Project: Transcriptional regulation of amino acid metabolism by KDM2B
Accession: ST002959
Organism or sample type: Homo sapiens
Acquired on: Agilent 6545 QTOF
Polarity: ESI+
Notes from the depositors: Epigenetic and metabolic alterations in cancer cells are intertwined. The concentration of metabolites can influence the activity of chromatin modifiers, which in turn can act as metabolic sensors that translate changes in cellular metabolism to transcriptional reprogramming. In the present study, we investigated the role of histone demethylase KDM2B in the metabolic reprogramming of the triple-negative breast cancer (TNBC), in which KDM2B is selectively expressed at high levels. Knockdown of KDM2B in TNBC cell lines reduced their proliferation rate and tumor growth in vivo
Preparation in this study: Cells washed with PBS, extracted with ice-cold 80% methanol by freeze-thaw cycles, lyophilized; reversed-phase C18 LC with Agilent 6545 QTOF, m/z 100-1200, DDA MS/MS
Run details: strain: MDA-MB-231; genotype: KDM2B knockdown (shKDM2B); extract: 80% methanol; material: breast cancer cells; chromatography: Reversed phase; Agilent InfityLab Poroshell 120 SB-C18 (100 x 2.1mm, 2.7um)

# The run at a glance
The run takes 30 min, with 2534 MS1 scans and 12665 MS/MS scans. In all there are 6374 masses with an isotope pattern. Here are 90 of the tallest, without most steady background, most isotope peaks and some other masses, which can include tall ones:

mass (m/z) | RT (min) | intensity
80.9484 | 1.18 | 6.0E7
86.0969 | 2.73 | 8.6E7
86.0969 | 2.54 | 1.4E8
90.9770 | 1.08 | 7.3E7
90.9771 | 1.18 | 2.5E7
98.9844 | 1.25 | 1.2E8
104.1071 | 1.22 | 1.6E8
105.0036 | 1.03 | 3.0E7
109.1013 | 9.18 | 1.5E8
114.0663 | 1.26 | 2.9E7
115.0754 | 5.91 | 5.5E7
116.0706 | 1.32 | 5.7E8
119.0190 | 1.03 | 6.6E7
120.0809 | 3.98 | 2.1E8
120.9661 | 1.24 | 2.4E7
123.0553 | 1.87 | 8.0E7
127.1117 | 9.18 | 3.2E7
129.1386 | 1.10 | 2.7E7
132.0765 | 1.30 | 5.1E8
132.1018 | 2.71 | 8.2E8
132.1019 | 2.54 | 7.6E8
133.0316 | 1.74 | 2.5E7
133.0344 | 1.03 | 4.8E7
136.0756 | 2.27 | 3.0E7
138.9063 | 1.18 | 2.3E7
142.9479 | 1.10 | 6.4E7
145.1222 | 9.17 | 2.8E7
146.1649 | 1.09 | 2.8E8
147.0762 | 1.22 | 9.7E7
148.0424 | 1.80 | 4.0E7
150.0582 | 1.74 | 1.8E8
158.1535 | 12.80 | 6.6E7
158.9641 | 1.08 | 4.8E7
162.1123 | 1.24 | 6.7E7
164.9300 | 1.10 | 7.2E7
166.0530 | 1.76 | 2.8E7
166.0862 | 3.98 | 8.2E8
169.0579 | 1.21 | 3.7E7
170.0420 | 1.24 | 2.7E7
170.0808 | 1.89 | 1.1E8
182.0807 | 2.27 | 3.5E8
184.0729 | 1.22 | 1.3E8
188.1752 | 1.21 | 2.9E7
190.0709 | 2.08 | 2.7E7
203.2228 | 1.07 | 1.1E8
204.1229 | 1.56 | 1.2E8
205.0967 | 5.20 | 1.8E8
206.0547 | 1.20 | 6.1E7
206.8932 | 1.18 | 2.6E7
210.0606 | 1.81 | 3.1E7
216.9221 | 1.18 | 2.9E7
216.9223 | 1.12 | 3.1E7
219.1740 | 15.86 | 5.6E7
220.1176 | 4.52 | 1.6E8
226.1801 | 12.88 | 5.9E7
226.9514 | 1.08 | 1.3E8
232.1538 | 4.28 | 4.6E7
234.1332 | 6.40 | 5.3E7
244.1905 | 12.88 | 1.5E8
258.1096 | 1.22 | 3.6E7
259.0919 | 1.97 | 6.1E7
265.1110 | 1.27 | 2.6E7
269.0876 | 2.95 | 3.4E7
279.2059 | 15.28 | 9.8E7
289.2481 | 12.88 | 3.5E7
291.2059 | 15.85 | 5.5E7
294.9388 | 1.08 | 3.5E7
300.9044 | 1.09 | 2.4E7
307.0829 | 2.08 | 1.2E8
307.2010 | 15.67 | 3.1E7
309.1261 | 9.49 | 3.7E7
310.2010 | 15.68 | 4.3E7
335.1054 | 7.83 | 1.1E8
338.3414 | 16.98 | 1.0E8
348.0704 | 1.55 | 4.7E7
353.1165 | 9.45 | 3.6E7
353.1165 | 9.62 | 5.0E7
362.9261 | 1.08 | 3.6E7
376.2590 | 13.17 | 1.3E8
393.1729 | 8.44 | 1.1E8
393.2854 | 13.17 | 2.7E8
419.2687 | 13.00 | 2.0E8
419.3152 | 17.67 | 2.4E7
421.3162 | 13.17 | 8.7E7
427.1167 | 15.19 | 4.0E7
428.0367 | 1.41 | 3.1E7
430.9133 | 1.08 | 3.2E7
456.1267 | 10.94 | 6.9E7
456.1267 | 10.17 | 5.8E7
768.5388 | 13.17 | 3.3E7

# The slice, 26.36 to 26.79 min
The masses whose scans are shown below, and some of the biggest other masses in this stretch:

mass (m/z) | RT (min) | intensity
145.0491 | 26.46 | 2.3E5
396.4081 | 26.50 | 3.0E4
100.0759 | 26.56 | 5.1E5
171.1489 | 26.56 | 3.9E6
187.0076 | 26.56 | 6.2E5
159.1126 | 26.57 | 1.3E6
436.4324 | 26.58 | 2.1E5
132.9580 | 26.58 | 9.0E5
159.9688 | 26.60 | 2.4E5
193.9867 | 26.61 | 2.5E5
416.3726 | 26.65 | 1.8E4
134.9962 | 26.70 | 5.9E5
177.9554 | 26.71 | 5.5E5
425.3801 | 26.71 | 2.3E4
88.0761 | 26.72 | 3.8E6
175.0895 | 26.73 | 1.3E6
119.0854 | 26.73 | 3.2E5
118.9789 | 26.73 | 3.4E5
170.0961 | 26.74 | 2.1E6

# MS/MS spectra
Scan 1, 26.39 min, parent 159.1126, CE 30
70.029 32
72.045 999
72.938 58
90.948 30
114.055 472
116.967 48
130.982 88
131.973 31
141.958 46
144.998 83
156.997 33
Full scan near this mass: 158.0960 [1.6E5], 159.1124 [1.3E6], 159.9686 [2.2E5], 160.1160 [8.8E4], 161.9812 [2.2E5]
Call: [M+H]+ of C7H14N2O2; a weak lead is N,N-dimethylmorpholine-4-carboxamide, CN(C)C(=O)N1CCOCC1 or something close to it.
Annotated peaks:
72.045 C3H6NO+ (C4H9NO lost)
114.055 C5H8NO2+ (C2H7N lost)
Candidates for C7H14N2O2 [M+H]+, with the chance of each:
N,N-dimethylmorpholine-4-carboxamide, CN(C)C(=O)N1CCOCC1 0.48
other 0.52

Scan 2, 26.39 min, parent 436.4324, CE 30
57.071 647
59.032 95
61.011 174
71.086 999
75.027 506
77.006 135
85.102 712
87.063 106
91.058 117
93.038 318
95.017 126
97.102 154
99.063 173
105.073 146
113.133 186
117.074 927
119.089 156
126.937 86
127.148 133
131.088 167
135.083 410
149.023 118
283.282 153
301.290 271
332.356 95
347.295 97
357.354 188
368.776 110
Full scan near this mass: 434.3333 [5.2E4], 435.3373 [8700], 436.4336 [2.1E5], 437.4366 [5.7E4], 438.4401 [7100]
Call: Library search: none. No confident formula. Small ions: 113.133 C8H17+, 97.102 C7H13+, 85.102 C6H13+, 71.086 C5H11+.

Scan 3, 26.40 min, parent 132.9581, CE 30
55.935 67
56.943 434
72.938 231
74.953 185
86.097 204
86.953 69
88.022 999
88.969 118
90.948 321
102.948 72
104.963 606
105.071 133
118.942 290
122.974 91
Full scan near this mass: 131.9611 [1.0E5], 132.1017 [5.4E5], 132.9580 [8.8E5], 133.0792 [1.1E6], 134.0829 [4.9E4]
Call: Likely inorganic or metal-containing ion. The spectrum may be mixed.

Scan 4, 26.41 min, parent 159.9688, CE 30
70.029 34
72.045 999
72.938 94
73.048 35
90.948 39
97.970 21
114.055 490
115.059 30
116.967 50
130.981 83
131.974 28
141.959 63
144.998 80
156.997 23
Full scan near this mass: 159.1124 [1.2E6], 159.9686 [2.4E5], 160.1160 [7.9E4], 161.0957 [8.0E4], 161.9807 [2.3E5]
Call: Likely inorganic or metal-containing ion. This scan alone may not settle the call.

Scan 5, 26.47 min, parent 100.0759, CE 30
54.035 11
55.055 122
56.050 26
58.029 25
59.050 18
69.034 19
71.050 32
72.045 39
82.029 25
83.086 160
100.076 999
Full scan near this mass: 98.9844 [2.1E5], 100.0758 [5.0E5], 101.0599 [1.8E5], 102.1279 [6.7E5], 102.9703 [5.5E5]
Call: Ion formula probably C5H10NO+.
Annotated peaks:
55.055 C4H7+ (CH3NO lost)
56.050 C3H6N+ (C2H4O lost)
58.029 C2H4NO+ (C3H6 lost)
59.050 C3H7O+ (C2H3N lost)
69.034 C4H5O+ (CH5N lost)
71.050 C4H7O+ (CH3N lost)
72.045 C3H6NO+ (C2H4 lost)
100.076 C5H10NO+ precursor

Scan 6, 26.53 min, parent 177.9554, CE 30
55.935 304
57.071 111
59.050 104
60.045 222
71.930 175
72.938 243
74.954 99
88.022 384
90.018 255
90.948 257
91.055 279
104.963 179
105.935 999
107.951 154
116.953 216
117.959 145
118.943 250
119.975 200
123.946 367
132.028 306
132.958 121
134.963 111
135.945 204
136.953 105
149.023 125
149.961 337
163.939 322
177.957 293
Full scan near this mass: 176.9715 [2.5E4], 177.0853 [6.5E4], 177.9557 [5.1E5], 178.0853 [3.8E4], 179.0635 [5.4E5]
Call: Likely inorganic or metal-containing ion.

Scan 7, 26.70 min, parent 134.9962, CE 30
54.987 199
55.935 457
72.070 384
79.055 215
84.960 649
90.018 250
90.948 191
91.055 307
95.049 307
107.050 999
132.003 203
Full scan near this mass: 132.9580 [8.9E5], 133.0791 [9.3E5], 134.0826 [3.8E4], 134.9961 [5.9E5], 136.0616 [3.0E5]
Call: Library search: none. No confident formula.

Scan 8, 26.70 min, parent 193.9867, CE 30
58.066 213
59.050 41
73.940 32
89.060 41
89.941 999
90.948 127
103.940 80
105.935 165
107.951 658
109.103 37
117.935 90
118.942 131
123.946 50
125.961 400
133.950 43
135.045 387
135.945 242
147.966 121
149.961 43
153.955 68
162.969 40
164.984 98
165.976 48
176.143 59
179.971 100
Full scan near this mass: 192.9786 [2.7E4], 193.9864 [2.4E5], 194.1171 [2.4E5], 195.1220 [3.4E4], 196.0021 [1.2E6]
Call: Likely inorganic or metal-containing ion.

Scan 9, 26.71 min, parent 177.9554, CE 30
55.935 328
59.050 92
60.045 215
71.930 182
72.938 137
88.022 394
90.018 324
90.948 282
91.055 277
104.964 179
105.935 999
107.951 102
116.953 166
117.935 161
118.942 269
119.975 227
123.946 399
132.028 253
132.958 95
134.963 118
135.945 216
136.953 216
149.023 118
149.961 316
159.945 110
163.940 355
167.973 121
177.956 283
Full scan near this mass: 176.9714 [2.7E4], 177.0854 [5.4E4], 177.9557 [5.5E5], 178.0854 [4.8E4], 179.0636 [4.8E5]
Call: Likely inorganic or metal-containing ion.

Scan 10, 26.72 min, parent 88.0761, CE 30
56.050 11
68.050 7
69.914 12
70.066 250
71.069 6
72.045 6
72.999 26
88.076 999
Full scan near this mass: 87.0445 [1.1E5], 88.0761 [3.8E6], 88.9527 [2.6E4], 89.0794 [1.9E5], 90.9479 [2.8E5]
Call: Composition C4H10NO+; not identified further.
Annotated peaks:
56.050 C3H6N+ (CH4O lost)
70.066 C4H8N+ (H2O lost)
88.076 C4H10NO+ precursor
Candidates, with the chance of each:
Diethanolamine, OCCNCCO as [M+H-H2O]+ 0.28
1,2-dimethylaziridin-2-ol, CN1CC1(C)O as [M+H]+ 0.05
2-(1-Aziridinyl)ethanol, OCCN1CC1 as [M+H]+ 0.04
other 0.63

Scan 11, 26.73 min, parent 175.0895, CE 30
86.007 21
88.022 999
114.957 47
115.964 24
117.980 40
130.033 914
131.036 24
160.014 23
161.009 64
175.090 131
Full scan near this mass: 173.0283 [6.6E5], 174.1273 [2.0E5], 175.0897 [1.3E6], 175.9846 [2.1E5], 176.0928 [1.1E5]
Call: Ion C7H15N2OS+, likely [M+H]+ of C7H14N2OS; structure open.
Annotated peaks:
88.022 C3H6NS+ (C4H9NO lost)
130.033 C5H8NOS+ (C2H7N lost)
175.090 C7H15N2OS+ precursor
Candidates for C7H14N2OS [M+H]+, with the chance of each:
N,N-dimethylmorpholine-4-carbothioamide, CN(C)C(=S)N1CCOCC1 0.36
other 0.64

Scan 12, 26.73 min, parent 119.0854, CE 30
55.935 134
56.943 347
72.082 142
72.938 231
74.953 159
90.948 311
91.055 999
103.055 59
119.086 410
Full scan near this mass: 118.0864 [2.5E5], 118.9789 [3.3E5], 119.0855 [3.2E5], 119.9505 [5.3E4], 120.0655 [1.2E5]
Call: Composition C9H11+; not identified further. Possibly formed in the source. The spectrum may be mixed.

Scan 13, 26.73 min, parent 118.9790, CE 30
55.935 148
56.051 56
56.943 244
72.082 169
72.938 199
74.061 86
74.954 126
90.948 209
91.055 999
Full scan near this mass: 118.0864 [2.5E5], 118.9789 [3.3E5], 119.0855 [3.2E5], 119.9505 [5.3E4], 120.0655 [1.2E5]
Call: Likely inorganic or metal-containing ion.

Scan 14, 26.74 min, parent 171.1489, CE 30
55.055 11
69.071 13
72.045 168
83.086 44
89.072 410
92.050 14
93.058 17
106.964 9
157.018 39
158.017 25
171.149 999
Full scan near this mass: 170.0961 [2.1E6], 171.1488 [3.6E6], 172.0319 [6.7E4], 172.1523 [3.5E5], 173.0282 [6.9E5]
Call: [M+H]+ of C9H18N2O; best candidate, uncertain: 3-Cyclohexyl-1,1-dimethylurea, CN(C)C(=O)NC1CCCCC1.
Annotated peaks:
72.045 C3H6NO+ (C6H13N lost)
83.086 C6H11+ (C3H8N2O lost)
89.072 C3H9N2O+ (C6H10 lost)
171.149 C9H19N2O+ precursor
Candidates for C9H18N2O [M+H]+, with the chance of each:
3-Cyclohexyl-1,1-dimethylurea, CN(C)C(=O)NC1CCCCC1 0.65
other 0.35

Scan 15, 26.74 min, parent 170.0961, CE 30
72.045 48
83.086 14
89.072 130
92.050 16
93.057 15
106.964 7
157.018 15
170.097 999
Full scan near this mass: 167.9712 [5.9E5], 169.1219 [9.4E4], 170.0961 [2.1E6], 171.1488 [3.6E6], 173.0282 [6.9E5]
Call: Composition C12H12N+; not identified further.

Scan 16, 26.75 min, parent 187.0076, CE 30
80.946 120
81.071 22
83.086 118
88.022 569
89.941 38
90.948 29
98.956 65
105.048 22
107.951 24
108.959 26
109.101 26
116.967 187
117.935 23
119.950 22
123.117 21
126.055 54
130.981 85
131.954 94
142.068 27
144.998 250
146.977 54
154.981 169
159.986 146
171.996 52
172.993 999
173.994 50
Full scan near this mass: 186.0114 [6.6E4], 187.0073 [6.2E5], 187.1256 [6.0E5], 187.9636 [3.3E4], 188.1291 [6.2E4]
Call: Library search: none. No confident formula. Precursor loses CH4O to 154.981, C2H2O to 144.998.

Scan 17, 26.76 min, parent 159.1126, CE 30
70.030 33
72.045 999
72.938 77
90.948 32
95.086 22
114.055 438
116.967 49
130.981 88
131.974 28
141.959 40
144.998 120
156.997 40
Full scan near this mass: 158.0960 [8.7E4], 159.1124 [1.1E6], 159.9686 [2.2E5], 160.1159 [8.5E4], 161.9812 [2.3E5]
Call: [M+H]+ of C7H14N2O2; a weak lead is N,N-dimethylmorpholine-4-carboxamide, CN(C)C(=O)N1CCOCC1 or something close to it.
Annotated peaks:
72.045 C3H6NO+ (C4H9NO lost)
114.055 C5H8NO2+ (C2H7N lost)
Candidates for C7H14N2O2 [M+H]+, with the chance of each:
N,N-dimethylmorpholine-4-carboxamide, CN(C)C(=O)N1CCOCC1 0.48
other 0.52

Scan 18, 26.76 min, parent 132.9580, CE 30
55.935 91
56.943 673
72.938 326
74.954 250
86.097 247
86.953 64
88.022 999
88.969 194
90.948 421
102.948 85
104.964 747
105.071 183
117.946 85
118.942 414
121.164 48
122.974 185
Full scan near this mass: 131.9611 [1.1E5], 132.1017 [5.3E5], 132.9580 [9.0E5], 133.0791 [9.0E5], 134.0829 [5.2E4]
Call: Likely inorganic or metal-containing ion.

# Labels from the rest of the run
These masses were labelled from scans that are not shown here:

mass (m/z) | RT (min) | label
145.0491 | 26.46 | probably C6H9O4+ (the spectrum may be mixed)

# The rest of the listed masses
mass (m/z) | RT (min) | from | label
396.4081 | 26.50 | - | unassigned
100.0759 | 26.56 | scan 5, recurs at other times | tentatively C5H10NO+ (perhaps background, or a peak's tail)
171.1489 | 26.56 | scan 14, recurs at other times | tentatively 3-Cyclohexyl-1,1-dimethylurea, C9H18N2O [M+H]+ (perhaps background, or a peak's tail)
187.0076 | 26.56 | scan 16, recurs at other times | unassigned (perhaps background, or a peak's tail)
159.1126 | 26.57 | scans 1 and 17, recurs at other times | tentatively N,N-dimethylmorpholine-4-carboxamide or an isomer, C7H14N2O2 [M+H]+ (perhaps background, or a peak's tail)
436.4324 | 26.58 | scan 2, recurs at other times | unassigned (perhaps background, or a peak's tail)
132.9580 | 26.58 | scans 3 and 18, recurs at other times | probably an inorganic or metal-containing ion (perhaps background, or a peak's tail)
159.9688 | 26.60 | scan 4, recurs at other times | probably an inorganic or metal-containing ion (perhaps background, or a peak's tail)
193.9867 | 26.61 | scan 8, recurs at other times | probably an inorganic or metal-containing ion (perhaps background, or a peak's tail)
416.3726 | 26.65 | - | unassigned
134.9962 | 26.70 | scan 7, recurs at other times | unassigned (perhaps background, or a peak's tail)
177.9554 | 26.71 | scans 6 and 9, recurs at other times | probably an inorganic or metal-containing ion (perhaps background, or a peak's tail)
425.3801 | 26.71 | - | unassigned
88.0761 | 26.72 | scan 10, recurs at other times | C4H10NO+ (perhaps background, or a peak's tail)
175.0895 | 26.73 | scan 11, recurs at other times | probably C7H14N2OS [M+H]+ (perhaps background, or a peak's tail)
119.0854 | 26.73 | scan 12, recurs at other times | probably C9H11+ (the spectrum may be mixed) (perhaps background, or a peak's tail)
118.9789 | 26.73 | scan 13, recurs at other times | probably an inorganic or metal-containing ion (perhaps background, or a peak's tail)
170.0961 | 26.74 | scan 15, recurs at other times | probably C12H12N+ (perhaps background, or a peak's tail)